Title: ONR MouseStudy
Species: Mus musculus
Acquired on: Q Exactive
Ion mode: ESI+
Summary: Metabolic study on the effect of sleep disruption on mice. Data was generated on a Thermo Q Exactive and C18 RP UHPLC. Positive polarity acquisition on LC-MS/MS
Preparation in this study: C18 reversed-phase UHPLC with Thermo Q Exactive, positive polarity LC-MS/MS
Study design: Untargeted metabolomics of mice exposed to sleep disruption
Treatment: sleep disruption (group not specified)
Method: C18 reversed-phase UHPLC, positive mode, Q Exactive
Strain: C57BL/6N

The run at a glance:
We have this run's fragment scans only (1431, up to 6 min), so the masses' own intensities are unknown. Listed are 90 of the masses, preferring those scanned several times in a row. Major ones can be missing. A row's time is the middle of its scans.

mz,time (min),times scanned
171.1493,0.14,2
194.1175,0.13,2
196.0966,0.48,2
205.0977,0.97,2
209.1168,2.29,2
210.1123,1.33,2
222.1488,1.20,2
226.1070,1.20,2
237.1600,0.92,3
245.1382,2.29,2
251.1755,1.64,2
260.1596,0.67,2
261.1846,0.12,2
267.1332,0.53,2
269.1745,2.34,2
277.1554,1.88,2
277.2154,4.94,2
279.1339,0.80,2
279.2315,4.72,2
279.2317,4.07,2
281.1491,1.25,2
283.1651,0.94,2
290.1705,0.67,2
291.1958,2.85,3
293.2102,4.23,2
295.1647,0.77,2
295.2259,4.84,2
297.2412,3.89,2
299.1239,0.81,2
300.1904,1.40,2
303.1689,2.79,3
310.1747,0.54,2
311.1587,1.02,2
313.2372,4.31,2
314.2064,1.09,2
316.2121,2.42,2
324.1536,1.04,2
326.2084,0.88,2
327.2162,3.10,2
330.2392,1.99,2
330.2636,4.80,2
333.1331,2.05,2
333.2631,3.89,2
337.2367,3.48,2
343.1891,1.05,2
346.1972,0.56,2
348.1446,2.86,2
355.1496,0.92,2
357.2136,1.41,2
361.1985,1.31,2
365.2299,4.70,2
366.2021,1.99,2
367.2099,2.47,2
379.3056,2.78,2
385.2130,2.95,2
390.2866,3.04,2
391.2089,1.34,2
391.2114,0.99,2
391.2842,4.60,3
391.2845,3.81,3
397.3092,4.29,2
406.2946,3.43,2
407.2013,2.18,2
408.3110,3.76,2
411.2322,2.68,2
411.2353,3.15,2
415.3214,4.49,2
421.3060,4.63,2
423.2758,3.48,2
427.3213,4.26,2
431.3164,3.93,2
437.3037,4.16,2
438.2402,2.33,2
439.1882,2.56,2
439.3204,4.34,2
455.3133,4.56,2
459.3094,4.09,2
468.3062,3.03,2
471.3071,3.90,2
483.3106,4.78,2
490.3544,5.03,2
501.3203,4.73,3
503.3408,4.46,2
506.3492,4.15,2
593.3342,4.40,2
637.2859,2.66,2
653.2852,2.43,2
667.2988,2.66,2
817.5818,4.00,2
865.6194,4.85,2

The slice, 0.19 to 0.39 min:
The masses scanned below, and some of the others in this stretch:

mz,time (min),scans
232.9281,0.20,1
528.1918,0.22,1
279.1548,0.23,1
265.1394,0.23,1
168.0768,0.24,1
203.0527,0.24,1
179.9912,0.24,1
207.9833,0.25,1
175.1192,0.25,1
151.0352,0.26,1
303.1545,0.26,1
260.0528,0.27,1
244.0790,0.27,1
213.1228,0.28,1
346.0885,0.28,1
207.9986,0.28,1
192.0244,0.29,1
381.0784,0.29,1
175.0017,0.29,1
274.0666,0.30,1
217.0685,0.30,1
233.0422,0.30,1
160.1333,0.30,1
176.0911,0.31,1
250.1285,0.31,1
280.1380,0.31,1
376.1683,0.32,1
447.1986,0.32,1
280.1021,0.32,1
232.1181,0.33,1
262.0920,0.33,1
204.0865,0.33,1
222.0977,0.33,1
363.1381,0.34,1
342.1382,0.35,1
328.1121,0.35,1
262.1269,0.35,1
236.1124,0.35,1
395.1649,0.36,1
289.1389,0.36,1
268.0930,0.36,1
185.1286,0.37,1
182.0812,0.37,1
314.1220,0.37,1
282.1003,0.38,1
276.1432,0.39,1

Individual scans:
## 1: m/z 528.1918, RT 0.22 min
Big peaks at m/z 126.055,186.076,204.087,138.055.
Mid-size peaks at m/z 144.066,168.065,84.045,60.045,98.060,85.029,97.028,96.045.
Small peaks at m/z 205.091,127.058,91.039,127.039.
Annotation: Composition C20H34NO15+; not identified further. Estimated probability 1.00. Class: Organooxygen compounds.

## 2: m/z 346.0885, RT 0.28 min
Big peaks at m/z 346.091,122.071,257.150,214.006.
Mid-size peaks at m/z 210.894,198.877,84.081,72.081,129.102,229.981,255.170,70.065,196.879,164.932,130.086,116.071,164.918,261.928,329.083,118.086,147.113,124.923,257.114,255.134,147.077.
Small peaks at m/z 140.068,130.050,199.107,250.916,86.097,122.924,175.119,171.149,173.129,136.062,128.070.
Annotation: Small ions: 118.086 C5H12NO2+, 116.071 C5H10NO2+, 84.081 C5H10N+, 72.081 C4H10N+, 70.065 C4H8N+.

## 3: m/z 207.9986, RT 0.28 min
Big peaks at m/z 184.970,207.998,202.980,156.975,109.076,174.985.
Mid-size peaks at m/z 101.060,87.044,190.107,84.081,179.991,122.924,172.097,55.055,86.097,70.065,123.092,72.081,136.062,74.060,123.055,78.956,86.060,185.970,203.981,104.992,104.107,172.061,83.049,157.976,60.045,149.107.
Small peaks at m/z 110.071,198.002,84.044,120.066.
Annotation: Best ion formula, uncertain: C5H8KNNaO4+. This ion alone may not settle the call. Some main peaks are unassigned, so the spectrum may be mixed.

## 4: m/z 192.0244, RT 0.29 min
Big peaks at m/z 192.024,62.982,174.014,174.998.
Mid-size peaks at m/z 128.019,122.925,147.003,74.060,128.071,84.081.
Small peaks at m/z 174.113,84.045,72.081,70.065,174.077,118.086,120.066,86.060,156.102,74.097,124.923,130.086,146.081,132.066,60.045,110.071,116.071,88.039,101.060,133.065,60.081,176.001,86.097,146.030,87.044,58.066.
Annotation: Precursor loses NH3 to 174.998, H2O to 174.014, CH3NO to 147.003, C5H7NO3 to 62.982.

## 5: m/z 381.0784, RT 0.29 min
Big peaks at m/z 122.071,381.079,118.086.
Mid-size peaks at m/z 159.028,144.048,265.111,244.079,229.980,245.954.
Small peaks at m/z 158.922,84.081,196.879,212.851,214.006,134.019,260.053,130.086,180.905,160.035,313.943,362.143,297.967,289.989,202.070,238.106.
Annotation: Tentative formulas, best first: C16H18ClN4O3S+, score 0.10. Small ions: 118.086 C5H12NO2+, 84.081 C5H10N+.

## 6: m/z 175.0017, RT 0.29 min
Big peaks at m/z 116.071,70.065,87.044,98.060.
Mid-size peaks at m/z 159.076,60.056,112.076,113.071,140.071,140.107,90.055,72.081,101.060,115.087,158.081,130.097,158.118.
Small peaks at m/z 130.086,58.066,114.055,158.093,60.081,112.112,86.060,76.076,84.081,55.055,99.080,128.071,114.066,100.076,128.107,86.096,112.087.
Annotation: Not annotated.

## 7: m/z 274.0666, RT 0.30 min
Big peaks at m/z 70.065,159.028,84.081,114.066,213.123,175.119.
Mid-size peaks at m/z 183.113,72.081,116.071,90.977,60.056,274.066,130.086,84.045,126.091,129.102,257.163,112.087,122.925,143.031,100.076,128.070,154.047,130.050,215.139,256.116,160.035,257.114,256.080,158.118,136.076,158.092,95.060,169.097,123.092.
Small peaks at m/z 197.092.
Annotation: Tentative formulas, best first: C9H12N3O7+, score 0.45. Small ions: 130.050 C5H8NO3+, 116.071 C5H10NO2+, 84.045 C4H6NO+, 72.081 C4H10N+, 70.065 C4H8N+.

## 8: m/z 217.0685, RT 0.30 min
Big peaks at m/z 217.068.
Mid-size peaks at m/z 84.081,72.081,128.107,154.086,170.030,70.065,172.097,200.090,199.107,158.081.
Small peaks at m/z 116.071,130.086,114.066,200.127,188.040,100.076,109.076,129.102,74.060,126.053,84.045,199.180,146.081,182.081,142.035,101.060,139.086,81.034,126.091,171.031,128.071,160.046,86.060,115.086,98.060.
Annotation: Small ions: 109.076 C6H9N2+, 86.060 C4H8NO+, 84.045 C4H6NO+, 74.060 C3H8NO+, 70.065 C4H8N+.

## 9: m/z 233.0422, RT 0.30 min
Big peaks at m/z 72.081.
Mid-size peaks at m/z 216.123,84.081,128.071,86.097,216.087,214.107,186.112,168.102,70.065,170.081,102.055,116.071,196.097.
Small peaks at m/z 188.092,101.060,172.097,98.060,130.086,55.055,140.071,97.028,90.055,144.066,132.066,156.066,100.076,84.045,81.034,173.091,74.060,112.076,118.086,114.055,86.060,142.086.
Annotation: Small ions: 116.071 C5H10NO2+, 102.055 C4H8NO2+, 84.081 C5H10N+, 72.081 C4H10N+, 70.065 C4H8N+.

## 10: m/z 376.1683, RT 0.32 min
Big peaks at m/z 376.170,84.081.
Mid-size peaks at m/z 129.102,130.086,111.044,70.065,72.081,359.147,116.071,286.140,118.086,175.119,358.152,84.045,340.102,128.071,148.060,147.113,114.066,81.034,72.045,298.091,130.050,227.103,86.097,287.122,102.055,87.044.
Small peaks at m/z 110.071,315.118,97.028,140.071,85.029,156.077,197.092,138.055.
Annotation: Best ion formula, uncertain: C15H26N3O8+. This scan alone may not settle the call. Estimated probability 0.68.
Candidates for C15H25N3O8 [M+H]+, with the chance of each:
Leu-Asp-Glu, CC(C)CC(N)C(=O)NC(CC(=O)O)C(=O)NC(CCC(=O)O)C(=O)O: 0.05
Leu-Glu-Asp, CC(C)CC(N)C(=O)NC(CCC(=O)O)C(=O)NC(CC(=O)O)C(=O)O: 0.05
none of these: 0.90

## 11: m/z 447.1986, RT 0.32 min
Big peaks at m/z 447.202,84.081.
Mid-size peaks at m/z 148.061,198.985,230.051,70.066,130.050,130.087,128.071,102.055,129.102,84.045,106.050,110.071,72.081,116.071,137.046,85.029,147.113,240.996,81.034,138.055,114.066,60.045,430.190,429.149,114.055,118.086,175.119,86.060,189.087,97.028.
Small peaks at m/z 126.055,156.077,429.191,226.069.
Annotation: Small ions: 130.050 C5H8NO3+, 102.055 C4H8NO2+, 84.081 C5H10N+, 84.045 C4H6NO+, 70.066 C4H8N+.

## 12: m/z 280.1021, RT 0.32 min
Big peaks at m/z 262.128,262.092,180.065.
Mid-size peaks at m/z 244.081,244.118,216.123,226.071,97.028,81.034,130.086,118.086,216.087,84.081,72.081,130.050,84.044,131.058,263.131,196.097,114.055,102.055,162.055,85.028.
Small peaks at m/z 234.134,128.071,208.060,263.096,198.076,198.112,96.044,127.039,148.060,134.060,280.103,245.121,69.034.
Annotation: Ion C10H18NO8+, likely [M+H]+ of C10H17NO8; structure open. This scan alone may not settle the call. Estimated probability 0.87.
Candidates for C10H17NO8 [M+H]+, with the chance of each:
O=C(O)CCC(NCC1(O)OCC(O)C1O)C(=O)O (in silico): 0.06
O=C(O)CCC(NCC(=O)C(O)C(O)CO)C(=O)O (in silico): 0.03
NC(CCC(=O)O)C(=O)OCC1OC(O)C(O)C1O: 0.03
none of these: 0.88

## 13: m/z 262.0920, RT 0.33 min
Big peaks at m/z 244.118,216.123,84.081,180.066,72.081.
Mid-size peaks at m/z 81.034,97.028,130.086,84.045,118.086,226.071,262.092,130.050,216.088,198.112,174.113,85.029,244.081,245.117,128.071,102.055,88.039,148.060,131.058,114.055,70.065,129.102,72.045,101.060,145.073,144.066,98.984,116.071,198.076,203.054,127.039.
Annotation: Comes out with scan 12, and the two masses fit one molecule, C10H17NO8, as [M+H]+ there and [M+H-H2O]+ here. That would make the ion C10H16NO7+.

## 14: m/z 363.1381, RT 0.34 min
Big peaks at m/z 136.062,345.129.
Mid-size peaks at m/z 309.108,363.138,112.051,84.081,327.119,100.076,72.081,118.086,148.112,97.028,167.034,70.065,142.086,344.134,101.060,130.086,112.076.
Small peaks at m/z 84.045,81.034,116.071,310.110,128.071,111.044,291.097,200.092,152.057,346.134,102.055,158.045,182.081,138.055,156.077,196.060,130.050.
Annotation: Precursor loses H2O to 345.129, 2 H2O to 327.119, 3 H2O to 309.108. Small ions: 148.112 C10H14N+, 118.086 C5H12NO2+, 84.081 C5H10N+, 72.081 C4H10N+, 70.065 C4H8N+.

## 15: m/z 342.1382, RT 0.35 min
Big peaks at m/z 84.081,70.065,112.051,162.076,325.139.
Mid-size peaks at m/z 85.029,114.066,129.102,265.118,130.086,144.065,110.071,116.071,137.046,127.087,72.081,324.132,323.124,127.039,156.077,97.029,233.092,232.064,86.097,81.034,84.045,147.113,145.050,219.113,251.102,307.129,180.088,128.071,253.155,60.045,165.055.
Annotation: Ion C12H24NO10+, likely [M+H]+ of C12H23NO10; structure open. This scan alone may not settle the call. Estimated probability 0.71.
Candidates for C12H23NO10 [M+H]+, with the chance of each:
Trehalosamine, NC1C(OC2OC(CO)C(O)C(O)C2O)OC(CO)C(O)C1O: 0.06
NC1C(O)C(CO)OC(OC2C(O)OC(CO)C(O)C2O)C1O: 0.03
NC1C(OC2(CO)OC(CO)C(O)C2O)OC(CO)C(O)C1O: 0.03
none of these: 0.88

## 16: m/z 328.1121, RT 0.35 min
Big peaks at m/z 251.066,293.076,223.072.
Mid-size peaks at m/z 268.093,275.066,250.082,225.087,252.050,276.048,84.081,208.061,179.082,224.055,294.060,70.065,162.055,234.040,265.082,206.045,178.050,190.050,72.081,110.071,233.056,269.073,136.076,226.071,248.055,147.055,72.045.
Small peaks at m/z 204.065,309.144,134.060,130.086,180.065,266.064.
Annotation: Reads as metal adduct ion. Estimated probability 0.56.

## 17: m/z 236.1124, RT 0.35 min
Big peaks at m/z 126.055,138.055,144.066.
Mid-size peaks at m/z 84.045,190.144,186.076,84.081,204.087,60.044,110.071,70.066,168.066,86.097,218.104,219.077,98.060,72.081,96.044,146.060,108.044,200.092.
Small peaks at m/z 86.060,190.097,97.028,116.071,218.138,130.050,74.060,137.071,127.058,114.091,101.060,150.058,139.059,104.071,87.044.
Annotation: Likely Methyl 2-acetamido-2-deoxy-glucopyranoside, COC1OC(CO)C(O)C(O)C1NC(C)=O or a close isomer (C9H17NO6, [M+H]+). Estimated probability 0.80. Class: Organooxygen compounds.
Candidates for C9H17NO6 [M+H]+, with the chance of each:
Methyl 2-acetamido-2-deoxy-glucopyranoside, COC1OC(CO)C(O)C(O)C1NC(C)=O: 0.28
COC1OC(CO)C(O)C(NC(C)=O)C1O: 0.04
COC1OC(C(O)CO)C(O)C1NC(C)=O: 0.03
none of these: 0.65

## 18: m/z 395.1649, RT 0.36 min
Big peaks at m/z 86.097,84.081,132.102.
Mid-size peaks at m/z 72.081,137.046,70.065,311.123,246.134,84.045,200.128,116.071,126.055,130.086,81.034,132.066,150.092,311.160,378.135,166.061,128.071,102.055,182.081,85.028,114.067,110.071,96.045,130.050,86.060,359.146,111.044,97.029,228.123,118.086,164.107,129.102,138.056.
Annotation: Ion C15H27N2O10+, likely [M+H]+ of C15H26N2O10; structure open. This scan alone may not settle the call. Estimated probability 0.91.

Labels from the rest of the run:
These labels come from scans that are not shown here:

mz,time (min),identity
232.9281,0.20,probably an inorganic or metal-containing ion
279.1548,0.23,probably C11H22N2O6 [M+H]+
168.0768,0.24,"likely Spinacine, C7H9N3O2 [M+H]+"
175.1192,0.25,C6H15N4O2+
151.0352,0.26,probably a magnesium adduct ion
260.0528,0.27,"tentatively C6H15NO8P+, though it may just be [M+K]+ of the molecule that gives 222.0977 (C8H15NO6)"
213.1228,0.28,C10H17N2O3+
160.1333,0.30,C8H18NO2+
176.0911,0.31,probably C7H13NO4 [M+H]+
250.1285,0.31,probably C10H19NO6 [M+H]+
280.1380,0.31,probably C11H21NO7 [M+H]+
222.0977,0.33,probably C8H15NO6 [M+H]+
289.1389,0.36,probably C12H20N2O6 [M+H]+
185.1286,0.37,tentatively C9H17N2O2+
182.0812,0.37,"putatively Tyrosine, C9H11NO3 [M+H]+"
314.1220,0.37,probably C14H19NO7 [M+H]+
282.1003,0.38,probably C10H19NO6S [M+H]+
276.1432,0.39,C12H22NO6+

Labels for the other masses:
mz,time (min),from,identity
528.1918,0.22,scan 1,C20H34NO15+
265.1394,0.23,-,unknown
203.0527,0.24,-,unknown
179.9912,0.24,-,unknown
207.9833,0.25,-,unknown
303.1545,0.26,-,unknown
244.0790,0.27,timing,probably [M+Na]+ of the molecule that gives 222.0977 (C8H15NO6)
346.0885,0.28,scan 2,unknown
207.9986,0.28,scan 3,tentatively C5H8KNNaO4+ (the spectrum may be mixed)
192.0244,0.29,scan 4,unknown
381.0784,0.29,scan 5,unknown
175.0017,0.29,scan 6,unknown
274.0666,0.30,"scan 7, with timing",probably [M+K]+ of the molecule that gives 236.1124 (likely Methyl 2-acetamido-2-deoxy-glucopyranoside or an isomer)
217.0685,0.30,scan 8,unknown
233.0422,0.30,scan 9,unknown
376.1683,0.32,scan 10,tentatively C15H26N3O8+
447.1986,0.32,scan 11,unknown
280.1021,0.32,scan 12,probably C10H17NO8 [M+H]+
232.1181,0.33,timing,probably [M+H-H2O]+ of the molecule that gives 250.1285 (C10H19NO6)
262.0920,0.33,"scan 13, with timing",probably [M+H-H2O]+ of the molecule that gives 280.1021 (C10H17NO8)
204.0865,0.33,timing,probably [M+H-H2O]+ of the molecule that gives 222.0977 (C8H15NO6)
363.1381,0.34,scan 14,unknown
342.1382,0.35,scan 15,probably C12H23NO10 [M+H]+
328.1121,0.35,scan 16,probably a metal adduct ion
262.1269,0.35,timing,probably [M+H-H2O]+ of the molecule that gives 280.1380 (C11H21NO7)
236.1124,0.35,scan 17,"likely Methyl 2-acetamido-2-deoxy-glucopyranoside or an isomer, C9H17NO6 [M+H]+"
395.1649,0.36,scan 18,probably C15H26N2O10 [M+H]+
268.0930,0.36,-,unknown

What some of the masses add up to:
- At 0.31 min, 2 masses probably come from one molecule, C10H19NO6: 250.1285 [M+H]+ and 232.1181 [M+H-H2O]+.
- At 0.31 min, 2 masses probably come from one molecule, C11H21NO7: 280.1380 [M+H]+ and 262.1269 [M+H-H2O]+.
- At 0.32 min, 2 masses probably come from one molecule, C10H17NO8: 280.1021 [M+H]+ and 262.0920 [M+H-H2O]+.
- At 0.33 min, 3 masses probably come from one molecule, C8H15NO6: 222.0977 [M+H]+, 244.0790 [M+Na]+ and 204.0865 [M+H-H2O]+.
- At 0.35 min, 2 masses probably come from one molecule, likely Methyl 2-acetamido-2-deoxy-glucopyranoside or an isomer (C9H17NO6): 236.1124 [M+H]+ and 274.0666 [M+K]+.